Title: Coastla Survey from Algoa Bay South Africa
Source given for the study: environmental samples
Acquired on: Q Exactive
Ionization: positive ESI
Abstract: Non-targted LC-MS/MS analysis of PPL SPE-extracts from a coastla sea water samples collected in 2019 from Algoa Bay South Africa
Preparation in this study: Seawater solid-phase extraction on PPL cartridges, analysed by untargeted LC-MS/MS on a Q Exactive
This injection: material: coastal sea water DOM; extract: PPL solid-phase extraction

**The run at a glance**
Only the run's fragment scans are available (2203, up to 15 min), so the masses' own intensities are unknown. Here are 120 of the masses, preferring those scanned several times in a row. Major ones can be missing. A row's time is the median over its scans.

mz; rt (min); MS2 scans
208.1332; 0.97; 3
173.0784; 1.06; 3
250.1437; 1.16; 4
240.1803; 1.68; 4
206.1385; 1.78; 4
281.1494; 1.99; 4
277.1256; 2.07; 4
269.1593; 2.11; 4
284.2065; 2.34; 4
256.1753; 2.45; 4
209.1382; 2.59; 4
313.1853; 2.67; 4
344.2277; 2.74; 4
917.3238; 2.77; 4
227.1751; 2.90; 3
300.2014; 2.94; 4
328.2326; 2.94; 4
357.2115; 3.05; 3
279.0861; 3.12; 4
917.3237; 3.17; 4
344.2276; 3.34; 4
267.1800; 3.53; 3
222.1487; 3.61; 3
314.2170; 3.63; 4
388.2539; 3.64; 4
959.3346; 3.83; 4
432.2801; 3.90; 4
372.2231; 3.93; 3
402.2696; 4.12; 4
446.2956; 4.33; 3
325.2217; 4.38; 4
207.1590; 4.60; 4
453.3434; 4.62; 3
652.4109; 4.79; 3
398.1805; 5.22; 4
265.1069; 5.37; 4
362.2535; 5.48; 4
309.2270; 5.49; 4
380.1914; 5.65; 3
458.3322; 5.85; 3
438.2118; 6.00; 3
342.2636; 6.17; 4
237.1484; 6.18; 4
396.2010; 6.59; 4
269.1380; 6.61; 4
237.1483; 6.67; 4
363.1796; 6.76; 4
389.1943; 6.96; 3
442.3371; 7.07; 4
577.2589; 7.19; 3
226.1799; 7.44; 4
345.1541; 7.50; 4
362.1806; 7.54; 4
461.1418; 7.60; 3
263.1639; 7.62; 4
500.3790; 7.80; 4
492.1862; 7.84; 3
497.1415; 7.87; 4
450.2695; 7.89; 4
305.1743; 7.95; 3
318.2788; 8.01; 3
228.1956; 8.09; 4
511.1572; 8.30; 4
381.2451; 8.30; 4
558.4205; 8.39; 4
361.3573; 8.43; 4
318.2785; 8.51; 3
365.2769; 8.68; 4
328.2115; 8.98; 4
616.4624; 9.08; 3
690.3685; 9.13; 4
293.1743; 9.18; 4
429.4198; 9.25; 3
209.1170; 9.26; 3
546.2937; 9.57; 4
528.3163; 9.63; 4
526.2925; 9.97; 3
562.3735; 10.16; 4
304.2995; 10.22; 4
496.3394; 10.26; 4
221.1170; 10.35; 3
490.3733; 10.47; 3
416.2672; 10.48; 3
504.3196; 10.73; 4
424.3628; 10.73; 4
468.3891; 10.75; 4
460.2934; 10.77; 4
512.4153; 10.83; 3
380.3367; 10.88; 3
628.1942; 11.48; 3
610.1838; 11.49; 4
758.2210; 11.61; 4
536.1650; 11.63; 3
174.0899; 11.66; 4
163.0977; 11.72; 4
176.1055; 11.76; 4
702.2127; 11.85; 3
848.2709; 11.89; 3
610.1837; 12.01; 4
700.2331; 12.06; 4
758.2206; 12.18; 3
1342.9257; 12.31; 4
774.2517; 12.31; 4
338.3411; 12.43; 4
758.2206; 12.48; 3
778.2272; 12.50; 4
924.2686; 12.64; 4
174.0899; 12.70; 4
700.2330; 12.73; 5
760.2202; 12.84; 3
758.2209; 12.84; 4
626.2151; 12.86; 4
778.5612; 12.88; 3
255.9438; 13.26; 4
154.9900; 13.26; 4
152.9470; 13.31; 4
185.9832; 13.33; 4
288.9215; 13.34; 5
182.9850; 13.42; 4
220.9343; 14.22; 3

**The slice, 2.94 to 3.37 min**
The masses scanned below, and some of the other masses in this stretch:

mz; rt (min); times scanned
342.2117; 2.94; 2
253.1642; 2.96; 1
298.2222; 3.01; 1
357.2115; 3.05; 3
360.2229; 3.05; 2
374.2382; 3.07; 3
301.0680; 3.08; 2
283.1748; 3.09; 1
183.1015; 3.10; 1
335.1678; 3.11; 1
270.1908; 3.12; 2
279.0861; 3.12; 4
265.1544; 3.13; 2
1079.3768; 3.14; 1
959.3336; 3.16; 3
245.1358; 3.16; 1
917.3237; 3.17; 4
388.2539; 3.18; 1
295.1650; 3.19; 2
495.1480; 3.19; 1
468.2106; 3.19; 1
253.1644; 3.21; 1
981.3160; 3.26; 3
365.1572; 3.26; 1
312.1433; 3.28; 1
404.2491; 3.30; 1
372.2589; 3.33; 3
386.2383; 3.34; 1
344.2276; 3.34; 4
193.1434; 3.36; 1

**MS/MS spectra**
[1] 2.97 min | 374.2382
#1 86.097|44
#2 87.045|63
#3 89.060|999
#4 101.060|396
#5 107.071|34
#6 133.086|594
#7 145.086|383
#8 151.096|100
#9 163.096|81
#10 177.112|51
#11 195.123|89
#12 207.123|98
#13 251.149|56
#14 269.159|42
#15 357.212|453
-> Tentatively 1,3-bis[2-[2-(2-hydroxyethoxy)ethoxy]ethoxy]propan-2-ol, OCCOCCOCCOCC(O)COCCOCCOCCO or a related isomer (C15H32O9, [M+NH4]+). Estimated probability 0.50.
Annotated peaks:
- 87.045 C4H7O2+
- 89.060 C4H9O2+
- 101.060 C5H9O2+
- 133.086 C6H13O3+
- 145.086 C7H13O3+
- 151.096 C6H15O4+
- 163.096 C7H15O4+
- 177.112 C8H17O4+
- 195.123 C8H19O5+
- 357.212 C15H33O9+ (loss of NH3)
Structure candidates for C15H32O9 [M+NH4]+, most likely first:
- 1,3-bis[2-[2-(2-hydroxyethoxy)ethoxy]ethoxy]propan-2-ol, OCCOCCOCCOCC(O)COCCOCCOCCO 0.32
- OCCOCCOCC(COCCOCCO)OCCOCCO 0.07
- OCCOCCOCCOCCOCCOCCOCC(O)CO 0.04
- something else 0.57

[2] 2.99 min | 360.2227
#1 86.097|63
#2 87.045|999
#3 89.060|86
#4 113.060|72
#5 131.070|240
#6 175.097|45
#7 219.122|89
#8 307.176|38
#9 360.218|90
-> Best ion formula, uncertain: C14H34NO9+. This ion alone may not settle the call. Estimated probability 0.88.
Annotated peaks:
- 86.097 C5H12N+
- 87.045 C4H7O2+
- 89.060 C4H9O2+
- 113.060 C6H9O2+
- 131.070 C6H11O3+
- 175.097 C8H15O4+

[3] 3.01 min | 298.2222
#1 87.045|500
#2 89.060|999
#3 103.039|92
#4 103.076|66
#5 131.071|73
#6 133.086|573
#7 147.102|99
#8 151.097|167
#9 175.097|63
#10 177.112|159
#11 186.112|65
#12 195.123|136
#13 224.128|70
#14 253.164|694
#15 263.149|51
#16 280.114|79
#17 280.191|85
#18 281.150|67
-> Likely formula C13H28O6 ([M+NH4]+, ion C13H32NO6+). Estimated probability 0.90.
Annotated peaks:
- 87.045 C4H7O2+
- 89.060 C4H9O2+
- 103.039 C4H7O3+
- 103.076 C5H11O2+
- 131.071 C6H11O3+
- 133.086 C6H13O3+
- 147.102 C7H15O3+
- 151.097 C6H15O4+
- 195.123 C8H19O5+
- 253.164 C11H25O6+ (loss of C2H7N)

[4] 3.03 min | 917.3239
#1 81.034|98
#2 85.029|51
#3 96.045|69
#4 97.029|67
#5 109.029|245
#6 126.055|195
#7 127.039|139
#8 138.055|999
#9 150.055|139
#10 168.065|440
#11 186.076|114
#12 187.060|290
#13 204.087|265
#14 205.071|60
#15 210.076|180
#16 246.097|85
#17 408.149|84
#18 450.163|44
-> Best ion formula, uncertain: C36H57N2O25+. Estimated probability 0.71.
Annotated peaks:
- 81.034 C5H5O+
- 85.029 C4H5O2+
- 96.045 C5H6NO+
- 97.029 C5H5O2+
- 109.029 C6H5O2+
- 126.055 C6H8NO2+
- 127.039 C6H7O3+
- 138.055 C7H8NO2+
- 150.055 C8H8NO2+
- 168.065 C8H10NO3+
- 186.076 C8H12NO4+
- 187.060 C8H11O5+
- 204.087 C8H14NO5+
- 205.071 C8H13O6+
- 210.076 C10H12NO4+
- 246.097 C10H16NO6+

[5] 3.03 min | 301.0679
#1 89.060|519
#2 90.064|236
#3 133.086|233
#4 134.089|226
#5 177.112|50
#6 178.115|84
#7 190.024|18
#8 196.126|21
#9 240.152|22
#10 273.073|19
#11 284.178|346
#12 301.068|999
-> The ion is C14H14NaO6+. This ion alone may not settle the call.

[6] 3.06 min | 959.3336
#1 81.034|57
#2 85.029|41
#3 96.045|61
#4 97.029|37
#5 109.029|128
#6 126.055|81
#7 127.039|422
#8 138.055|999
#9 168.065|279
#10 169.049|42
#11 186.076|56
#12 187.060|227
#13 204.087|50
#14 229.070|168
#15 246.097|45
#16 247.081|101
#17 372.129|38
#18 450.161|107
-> Small ions: 168.065 C8H10NO3+, 138.055 C7H8NO2+, 127.039 C6H7O3+, 126.055 C6H8NO2+, 109.029 C6H5O2+, 96.045 C5H6NO+, 81.034 C5H5O+. No formula scored well. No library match.

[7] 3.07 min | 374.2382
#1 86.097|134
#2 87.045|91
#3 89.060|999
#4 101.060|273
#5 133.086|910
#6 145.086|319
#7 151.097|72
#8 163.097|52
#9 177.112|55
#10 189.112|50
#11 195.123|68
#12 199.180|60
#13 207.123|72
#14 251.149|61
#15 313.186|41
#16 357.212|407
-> Tentatively 1,3-bis[2-[2-(2-hydroxyethoxy)ethoxy]ethoxy]propan-2-ol, OCCOCCOCCOCC(O)COCCOCCOCCO or a related isomer (C15H32O9, [M+NH4]+). Estimated probability 0.50.
Annotated peaks:
- 87.045 C4H7O2+
- 89.060 C4H9O2+
- 101.060 C5H9O2+
- 133.086 C6H13O3+
- 145.086 C7H13O3+
- 151.097 C6H15O4+
- 163.097 C7H15O4+
- 177.112 C8H17O4+
- 189.112 C9H17O4+
- 195.123 C8H19O5+
- 313.186 C13H29O8+ (loss of C2H7NO)
- 357.212 C15H33O9+ (loss of NH3)
Structure candidates for C15H32O9 [M+NH4]+, most likely first:
- 1,3-bis[2-[2-(2-hydroxyethoxy)ethoxy]ethoxy]propan-2-ol, OCCOCCOCCOCC(O)COCCOCCOCCO 0.32
- OCCOCCOCC(COCCOCCO)OCCOCCO 0.07
- OCCOCCOCCOCCOCCOCCOCC(O)CO 0.04
- something else 0.57

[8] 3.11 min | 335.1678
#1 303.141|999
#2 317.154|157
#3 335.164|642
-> Formula candidates: C19H27O3S+ 0.11. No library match.

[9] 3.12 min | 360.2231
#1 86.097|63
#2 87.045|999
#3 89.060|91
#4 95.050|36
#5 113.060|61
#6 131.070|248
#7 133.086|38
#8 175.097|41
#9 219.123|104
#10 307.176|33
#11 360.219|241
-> Best ion formula, uncertain: C14H34NO9+. This ion alone may not settle the call. Estimated probability 0.58.
Annotated peaks:
- 86.097 C5H12N+
- 87.045 C4H7O2+
- 89.060 C4H9O2+
- 113.060 C6H9O2+
- 131.070 C6H11O3+
- 175.097 C8H15O4+

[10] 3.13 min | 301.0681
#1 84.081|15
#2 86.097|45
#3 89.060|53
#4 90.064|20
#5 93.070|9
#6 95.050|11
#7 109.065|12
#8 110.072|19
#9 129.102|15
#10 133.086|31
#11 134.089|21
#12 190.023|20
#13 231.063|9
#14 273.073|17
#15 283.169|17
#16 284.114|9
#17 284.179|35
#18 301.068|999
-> Losses from the precursor: CO to 273.073. Small ions: 133.086 C6H13O3+, 129.102 C6H13N2O+, 110.072 C5H8N3+, 109.065 C7H9O+, 95.050 C6H7O+, 93.070 C7H9+, 89.060 C4H9O2+, 86.097 C5H12N+, 84.081 C5H10N+. No formula scored well. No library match.

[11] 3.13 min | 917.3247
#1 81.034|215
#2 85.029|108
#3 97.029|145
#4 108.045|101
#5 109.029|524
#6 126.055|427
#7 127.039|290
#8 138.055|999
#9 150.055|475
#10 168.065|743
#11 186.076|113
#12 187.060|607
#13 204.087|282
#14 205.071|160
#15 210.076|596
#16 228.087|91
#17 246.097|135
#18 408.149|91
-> Best ion formula, uncertain: C36H57N2O25+. Estimated probability 0.71.
Annotated peaks:
- 81.034 C5H5O+
- 85.029 C4H5O2+
- 97.029 C5H5O2+
- 108.045 C6H6NO+
- 109.029 C6H5O2+
- 126.055 C6H8NO2+
- 127.039 C6H7O3+
- 138.055 C7H8NO2+
- 150.055 C8H8NO2+
- 168.065 C8H10NO3+
- 186.076 C8H12NO4+
- 187.060 C8H11O5+
- 204.087 C8H14NO5+
- 205.071 C8H13O6+
- 210.076 C10H12NO4+
- 228.087 C10H14NO5+
- 246.097 C10H16NO6+

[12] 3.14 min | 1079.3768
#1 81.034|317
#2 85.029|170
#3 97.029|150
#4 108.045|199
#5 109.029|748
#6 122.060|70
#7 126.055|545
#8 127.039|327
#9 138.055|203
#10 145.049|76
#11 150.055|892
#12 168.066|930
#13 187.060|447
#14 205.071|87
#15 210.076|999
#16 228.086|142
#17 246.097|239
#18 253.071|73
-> Small ions: 168.066 C8H10NO3+, 150.055 C8H8NO2+, 138.055 C7H8NO2+, 127.039 C6H7O3+, 126.055 C6H8NO2+, 122.060 C7H8NO+, 109.029 C6H5O2+, 108.045 C6H6NO+, 97.029 C5H5O2+, 85.029 C4H5O2+, 81.034 C5H5O+. No formula scored well. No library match.

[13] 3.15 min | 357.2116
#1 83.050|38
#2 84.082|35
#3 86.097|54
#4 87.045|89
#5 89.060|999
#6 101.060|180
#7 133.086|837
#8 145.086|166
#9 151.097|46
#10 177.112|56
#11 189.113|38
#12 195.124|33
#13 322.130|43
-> Comes out with scan 1, and the two masses fit one molecule, C15H32O9, as [M+NH4]+ there and [M+H]+ here. From this scan alone: Formula candidates: C15H33O9+ 0.79. The first would be C15H32O9 as [M+H]+. If C15H33O9+: assigned ions: 177.112 C8H17O4+, 151.097 C6H15O4+, 145.086 C7H13O3+, 133.086 C6H13O3+, 101.060 C5H9O2+, 89.060 C4H9O2+, 87.045 C4H7O2+. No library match. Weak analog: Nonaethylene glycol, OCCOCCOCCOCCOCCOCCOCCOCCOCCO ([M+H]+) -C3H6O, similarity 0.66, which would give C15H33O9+.

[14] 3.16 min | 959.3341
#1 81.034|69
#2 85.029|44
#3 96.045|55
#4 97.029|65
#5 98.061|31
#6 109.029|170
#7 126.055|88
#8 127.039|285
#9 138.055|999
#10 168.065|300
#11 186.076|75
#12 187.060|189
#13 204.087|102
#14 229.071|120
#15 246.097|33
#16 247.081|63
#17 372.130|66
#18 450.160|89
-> Small ions: 168.065 C8H10NO3+, 138.055 C7H8NO2+, 127.039 C6H7O3+, 126.055 C6H8NO2+, 109.029 C6H5O2+, 97.029 C5H5O2+, 96.045 C5H6NO+, 81.034 C5H5O+. No formula scored well. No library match.

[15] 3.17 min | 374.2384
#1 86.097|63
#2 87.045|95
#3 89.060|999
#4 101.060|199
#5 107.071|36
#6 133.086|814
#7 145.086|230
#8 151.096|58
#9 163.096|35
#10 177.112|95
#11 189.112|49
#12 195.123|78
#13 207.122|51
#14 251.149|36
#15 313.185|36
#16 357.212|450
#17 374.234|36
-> Tentatively 1,3-bis[2-[2-(2-hydroxyethoxy)ethoxy]ethoxy]propan-2-ol, OCCOCCOCCOCC(O)COCCOCCOCCO or a related isomer (C15H32O9, [M+NH4]+). Estimated probability 0.50. Class: Glycerolipids.
Annotated peaks:
- 87.045 C4H7O2+
- 89.060 C4H9O2+
- 101.060 C5H9O2+
- 133.086 C6H13O3+
- 145.086 C7H13O3+
- 151.096 C6H15O4+
- 177.112 C8H17O4+
- 189.112 C9H17O4+
- 195.123 C8H19O5+
- 357.212 C15H33O9+ (loss of NH3)
Structure candidates for C15H32O9 [M+NH4]+, most likely first:
- 1,3-bis[2-[2-(2-hydroxyethoxy)ethoxy]ethoxy]propan-2-ol, OCCOCCOCCOCC(O)COCCOCCOCCO 0.32
- OCCOCCOCC(COCCOCCO)OCCOCCO 0.07
- OCCOCCOCCOCCOCCOCCOCC(O)CO 0.04
- something else 0.57

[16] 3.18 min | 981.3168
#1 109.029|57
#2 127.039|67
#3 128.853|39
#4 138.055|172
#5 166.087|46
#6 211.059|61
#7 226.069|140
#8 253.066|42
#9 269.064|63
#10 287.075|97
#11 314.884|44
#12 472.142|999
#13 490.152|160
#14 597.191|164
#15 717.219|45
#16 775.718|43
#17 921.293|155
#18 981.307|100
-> Small ions: 138.055 C7H8NO2+, 127.039 C6H7O3+, 109.029 C6H5O2+. No formula scored well. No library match.

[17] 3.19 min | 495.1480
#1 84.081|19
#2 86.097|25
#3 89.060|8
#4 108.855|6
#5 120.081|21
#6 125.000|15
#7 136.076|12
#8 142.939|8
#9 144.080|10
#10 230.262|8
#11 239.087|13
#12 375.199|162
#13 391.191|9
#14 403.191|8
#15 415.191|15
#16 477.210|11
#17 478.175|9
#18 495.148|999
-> Small ions: 136.076 C8H10NO+, 120.081 C8H10N+, 89.060 C4H9O2+, 86.097 C5H12N+, 84.081 C5H10N+. No formula scored well. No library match.

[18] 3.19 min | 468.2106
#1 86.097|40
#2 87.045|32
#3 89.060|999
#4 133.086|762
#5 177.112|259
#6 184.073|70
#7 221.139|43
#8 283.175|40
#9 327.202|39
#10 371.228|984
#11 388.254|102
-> [M+NH4]+ of C16H34O12S; best candidate, uncertain: O=S(=O)(O)OCCOCCOCCOCCOCCOCCOCCOCCO. Estimated probability 0.66.
Annotated peaks:
- 89.060 C4H9O2+
- 133.086 C6H13O3+
- 177.112 C8H17O4+
- 221.139 C10H21O5+
- 371.228 C16H35O9+ (loss of H3NO3S)
Structure candidates for C16H34O12S [M+NH4]+, most likely first:
- O=S(=O)(O)OCCOCCOCCOCCOCCOCCOCCOCCO 0.66
- something else 0.34

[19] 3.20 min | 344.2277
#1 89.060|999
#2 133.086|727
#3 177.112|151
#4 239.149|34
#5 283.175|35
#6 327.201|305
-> heptaethylene glycol, OCCOCCOCCOCCOCCOCCOCCO; C14H30O8, [M+NH4]+. No standard was run. Estimated probability 0.96. Class: Organooxygen compounds.
Annotated peaks:
- 89.060 C4H9O2+ (piece *CCOCCO)
- 133.086 C6H13O3+ (piece *CCOCCOCCO)
- 177.112 C8H17O4+ (piece *CCOCCOCCOCCO)
Structure candidates for C14H30O8 [M+NH4]+, most likely first:
- heptaethylene glycol, OCCOCCOCCOCCOCCOCCOCCO 0.96
- something else 0.04

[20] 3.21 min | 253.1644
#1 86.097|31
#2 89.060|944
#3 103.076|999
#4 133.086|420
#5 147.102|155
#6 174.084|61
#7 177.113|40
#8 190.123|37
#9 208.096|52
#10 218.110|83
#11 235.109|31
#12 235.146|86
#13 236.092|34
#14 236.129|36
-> Tentatively 2,5,8,11,14-Pentaoxahexadecan-16-ol, COCCOCCOCCOCCOCCO or a related isomer (C11H24O6, [M+H]+). Estimated probability 0.55.
Annotated peaks:
- 89.060 C4H9O2+
- 103.076 C5H11O2+
- 133.086 C6H13O3+
- 147.102 C7H15O3+
- 177.113 C8H17O4+ (loss of C3H8O2)
Structure candidates for C11H24O6 [M+H]+, most likely first:
- 2,5,8,11,14-Pentaoxahexadecan-16-ol, COCCOCCOCCOCCOCCO 0.21
- something else 0.79

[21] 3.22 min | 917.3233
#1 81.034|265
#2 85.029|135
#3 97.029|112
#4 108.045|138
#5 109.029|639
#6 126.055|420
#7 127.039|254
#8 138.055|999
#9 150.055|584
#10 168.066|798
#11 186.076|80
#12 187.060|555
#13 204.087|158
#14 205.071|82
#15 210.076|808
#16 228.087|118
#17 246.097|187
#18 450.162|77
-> Likely formula C36H56N2O25 ([M+H]+, ion C36H57N2O25+). Estimated probability 0.71.
Annotated peaks:
- 81.034 C5H5O+
- 85.029 C4H5O2+
- 97.029 C5H5O2+
- 108.045 C6H6NO+
- 109.029 C6H5O2+
- 126.055 C6H8NO2+
- 127.039 C6H7O3+
- 138.055 C7H8NO2+
- 150.055 C8H8NO2+
- 168.066 C8H10NO3+
- 186.076 C8H12NO4+
- 187.060 C8H11O5+
- 204.087 C8H14NO5+
- 205.071 C8H13O6+
- 210.076 C10H12NO4+
- 228.087 C10H14NO5+
- 246.097 C10H16NO6+
- 450.162 C18H28NO12+

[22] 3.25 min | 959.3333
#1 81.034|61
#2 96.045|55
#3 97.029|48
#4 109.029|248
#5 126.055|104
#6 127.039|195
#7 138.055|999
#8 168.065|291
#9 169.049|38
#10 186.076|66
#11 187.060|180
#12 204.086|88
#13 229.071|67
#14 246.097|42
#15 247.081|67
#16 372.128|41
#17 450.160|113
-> Small ions: 168.065 C8H10NO3+, 138.055 C7H8NO2+, 127.039 C6H7O3+, 126.055 C6H8NO2+, 109.029 C6H5O2+, 96.045 C5H6NO+, 81.034 C5H5O+. No formula scored well. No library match.

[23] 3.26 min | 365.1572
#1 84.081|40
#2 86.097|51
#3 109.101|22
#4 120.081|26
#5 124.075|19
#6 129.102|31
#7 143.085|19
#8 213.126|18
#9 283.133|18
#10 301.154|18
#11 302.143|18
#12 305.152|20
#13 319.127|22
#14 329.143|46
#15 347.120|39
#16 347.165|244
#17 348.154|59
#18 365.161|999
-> Elutes with scan 19, and together they fit one molecule, C14H30O8, as [M+NH4]+ there and [M+K]+ here. Going by this scan only: Small ions: 143.085 C11H11+, 129.102 C6H13N2O+, 120.081 C8H10N+, 109.101 C8H13+, 86.097 C5H12N+, 84.081 C5H10N+. No formula scored well. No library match.

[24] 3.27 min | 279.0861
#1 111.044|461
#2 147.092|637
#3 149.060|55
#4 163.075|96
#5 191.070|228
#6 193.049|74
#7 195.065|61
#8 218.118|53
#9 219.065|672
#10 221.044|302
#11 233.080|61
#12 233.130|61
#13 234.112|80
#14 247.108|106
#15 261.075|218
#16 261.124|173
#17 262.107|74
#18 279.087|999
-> Best ion formula, uncertain: C14H15O6+. Estimated probability 0.75.
Annotated peaks:
- 111.044 C6H7O2+
- 149.060 C9H9O2+
- 163.075 C10H11O2+
- 191.070 C11H11O3+ (loss of C3H4O3)
- 193.049 C10H9O4+ (loss of C4H6O2)
- 219.065 C12H11O4+ (loss of C2H4O2)
- 221.044 C11H9O5+ (loss of C3H6O)
- 261.075 C14H13O5+ (loss of H2O)
- 279.087 C14H15O6+ precursor

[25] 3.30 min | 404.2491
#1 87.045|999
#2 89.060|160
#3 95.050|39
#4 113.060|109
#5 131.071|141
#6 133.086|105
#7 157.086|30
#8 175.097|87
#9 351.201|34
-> Best ion formula, uncertain: C16H38NO10+. This ion alone may not settle the call. Estimated probability 0.67.
Annotated peaks:
- 87.045 C4H7O2+
- 89.060 C4H9O2+
- 113.060 C6H9O2+
- 131.071 C6H11O3+
- 133.086 C6H13O3+
- 175.097 C8H15O4+

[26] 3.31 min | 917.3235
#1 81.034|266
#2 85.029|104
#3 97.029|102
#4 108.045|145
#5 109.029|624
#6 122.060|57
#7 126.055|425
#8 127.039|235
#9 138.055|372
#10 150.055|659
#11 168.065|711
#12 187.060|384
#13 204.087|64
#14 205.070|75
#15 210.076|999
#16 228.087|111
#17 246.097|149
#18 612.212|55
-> Likely formula C36H56N2O25 ([M+H]+, ion C36H57N2O25+). Estimated probability 0.71.
Annotated peaks:
- 81.034 C5H5O+
- 85.029 C4H5O2+
- 97.029 C5H5O2+
- 108.045 C6H6NO+
- 109.029 C6H5O2+
- 122.060 C7H8NO+
- 126.055 C6H8NO2+
- 127.039 C6H7O3+
- 138.055 C7H8NO2+
- 150.055 C8H8NO2+
- 168.065 C8H10NO3+
- 187.060 C8H11O5+
- 204.087 C8H14NO5+
- 205.070 C8H13O6+
- 210.076 C10H12NO4+
- 228.087 C10H14NO5+
- 246.097 C10H16NO6+

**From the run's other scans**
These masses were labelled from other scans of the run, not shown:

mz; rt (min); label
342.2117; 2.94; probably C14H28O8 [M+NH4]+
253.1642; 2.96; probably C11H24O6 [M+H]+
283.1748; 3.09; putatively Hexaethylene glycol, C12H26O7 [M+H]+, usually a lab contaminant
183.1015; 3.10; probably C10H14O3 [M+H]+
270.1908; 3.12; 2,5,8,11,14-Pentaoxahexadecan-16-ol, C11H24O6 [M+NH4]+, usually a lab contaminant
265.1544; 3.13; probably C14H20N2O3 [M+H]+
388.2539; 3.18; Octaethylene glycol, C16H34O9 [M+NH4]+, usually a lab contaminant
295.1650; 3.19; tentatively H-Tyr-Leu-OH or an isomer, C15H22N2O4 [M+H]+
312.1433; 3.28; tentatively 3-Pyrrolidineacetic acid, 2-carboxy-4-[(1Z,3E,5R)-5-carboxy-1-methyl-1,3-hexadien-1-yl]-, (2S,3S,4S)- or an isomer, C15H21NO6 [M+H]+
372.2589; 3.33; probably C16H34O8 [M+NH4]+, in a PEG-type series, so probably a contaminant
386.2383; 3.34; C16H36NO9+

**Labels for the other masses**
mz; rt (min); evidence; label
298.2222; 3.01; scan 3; probably C13H28O6 [M+NH4]+
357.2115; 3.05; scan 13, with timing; probably [M+H]+ of the molecule that gives 374.2382 (C15H32O9), usually a lab contaminant
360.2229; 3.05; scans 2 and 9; tentatively C14H34NO9+, in a PEG-type series, so probably a contaminant
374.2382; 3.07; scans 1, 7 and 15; tentatively 1,3-bis[2-[2-(2-hydroxyethoxy)ethoxy]ethoxy]propan-2-ol or an isomer, C15H32O9 [M+NH4]+, usually a lab contaminant
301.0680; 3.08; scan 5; probably C14H14NaO6+
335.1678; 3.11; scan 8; not assigned
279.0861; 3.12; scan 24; tentatively C14H15O6+
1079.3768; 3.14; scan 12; not assigned
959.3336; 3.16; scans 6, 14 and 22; not assigned
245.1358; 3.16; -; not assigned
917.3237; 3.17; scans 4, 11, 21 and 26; probably C36H56N2O25 [M+H]+
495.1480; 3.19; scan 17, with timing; probably [M+2Na-H]+ of the molecule that gives 468.2106 (tentatively O=S(=O)(O)OCCOCCOCCOCCOCCOCCOCCOCCO), usually a lab contaminant
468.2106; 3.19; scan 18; tentatively O=S(=O)(O)OCCOCCOCCOCCOCCOCCOCCOCCO, C16H34O12S [M+NH4]+, usually a lab contaminant
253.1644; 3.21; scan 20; tentatively 2,5,8,11,14-Pentaoxahexadecan-16-ol or an isomer, C11H24O6 [M+H]+, usually a lab contaminant
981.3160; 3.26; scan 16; not assigned
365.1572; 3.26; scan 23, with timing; probably [M+K]+ of the molecule that gives 344.2276 (heptaethylene glycol), usually a lab contaminant
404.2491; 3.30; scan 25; tentatively C16H38NO10+, in a PEG-type series, so probably a contaminant
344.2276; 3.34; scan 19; heptaethylene glycol, C14H30O8 [M+NH4]+, usually a lab contaminant
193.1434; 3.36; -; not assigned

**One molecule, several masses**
- At 3.07 min, 2 masses probably come from one molecule, tentatively 1,3-bis[2-[2-(2-hydroxyethoxy)ethoxy]ethoxy]propan-2-ol or an isomer (C15H32O9), usually a lab contaminant: 374.2382 [M+NH4]+ and 357.2115 [M+H]+.
- At 3.19 min, 2 masses probably come from one molecule, tentatively O=S(=O)(O)OCCOCCOCCOCCOCCOCCOCCOCCO (C16H34O12S), usually a lab contaminant: 468.2106 [M+NH4]+ and 495.1480 [M+2Na-H]+.
- At 3.34 min, 2 masses probably come from one molecule, heptaethylene glycol (C14H30O8), usually a lab contaminant: 344.2276 [M+NH4]+ and 365.1572 [M+K]+.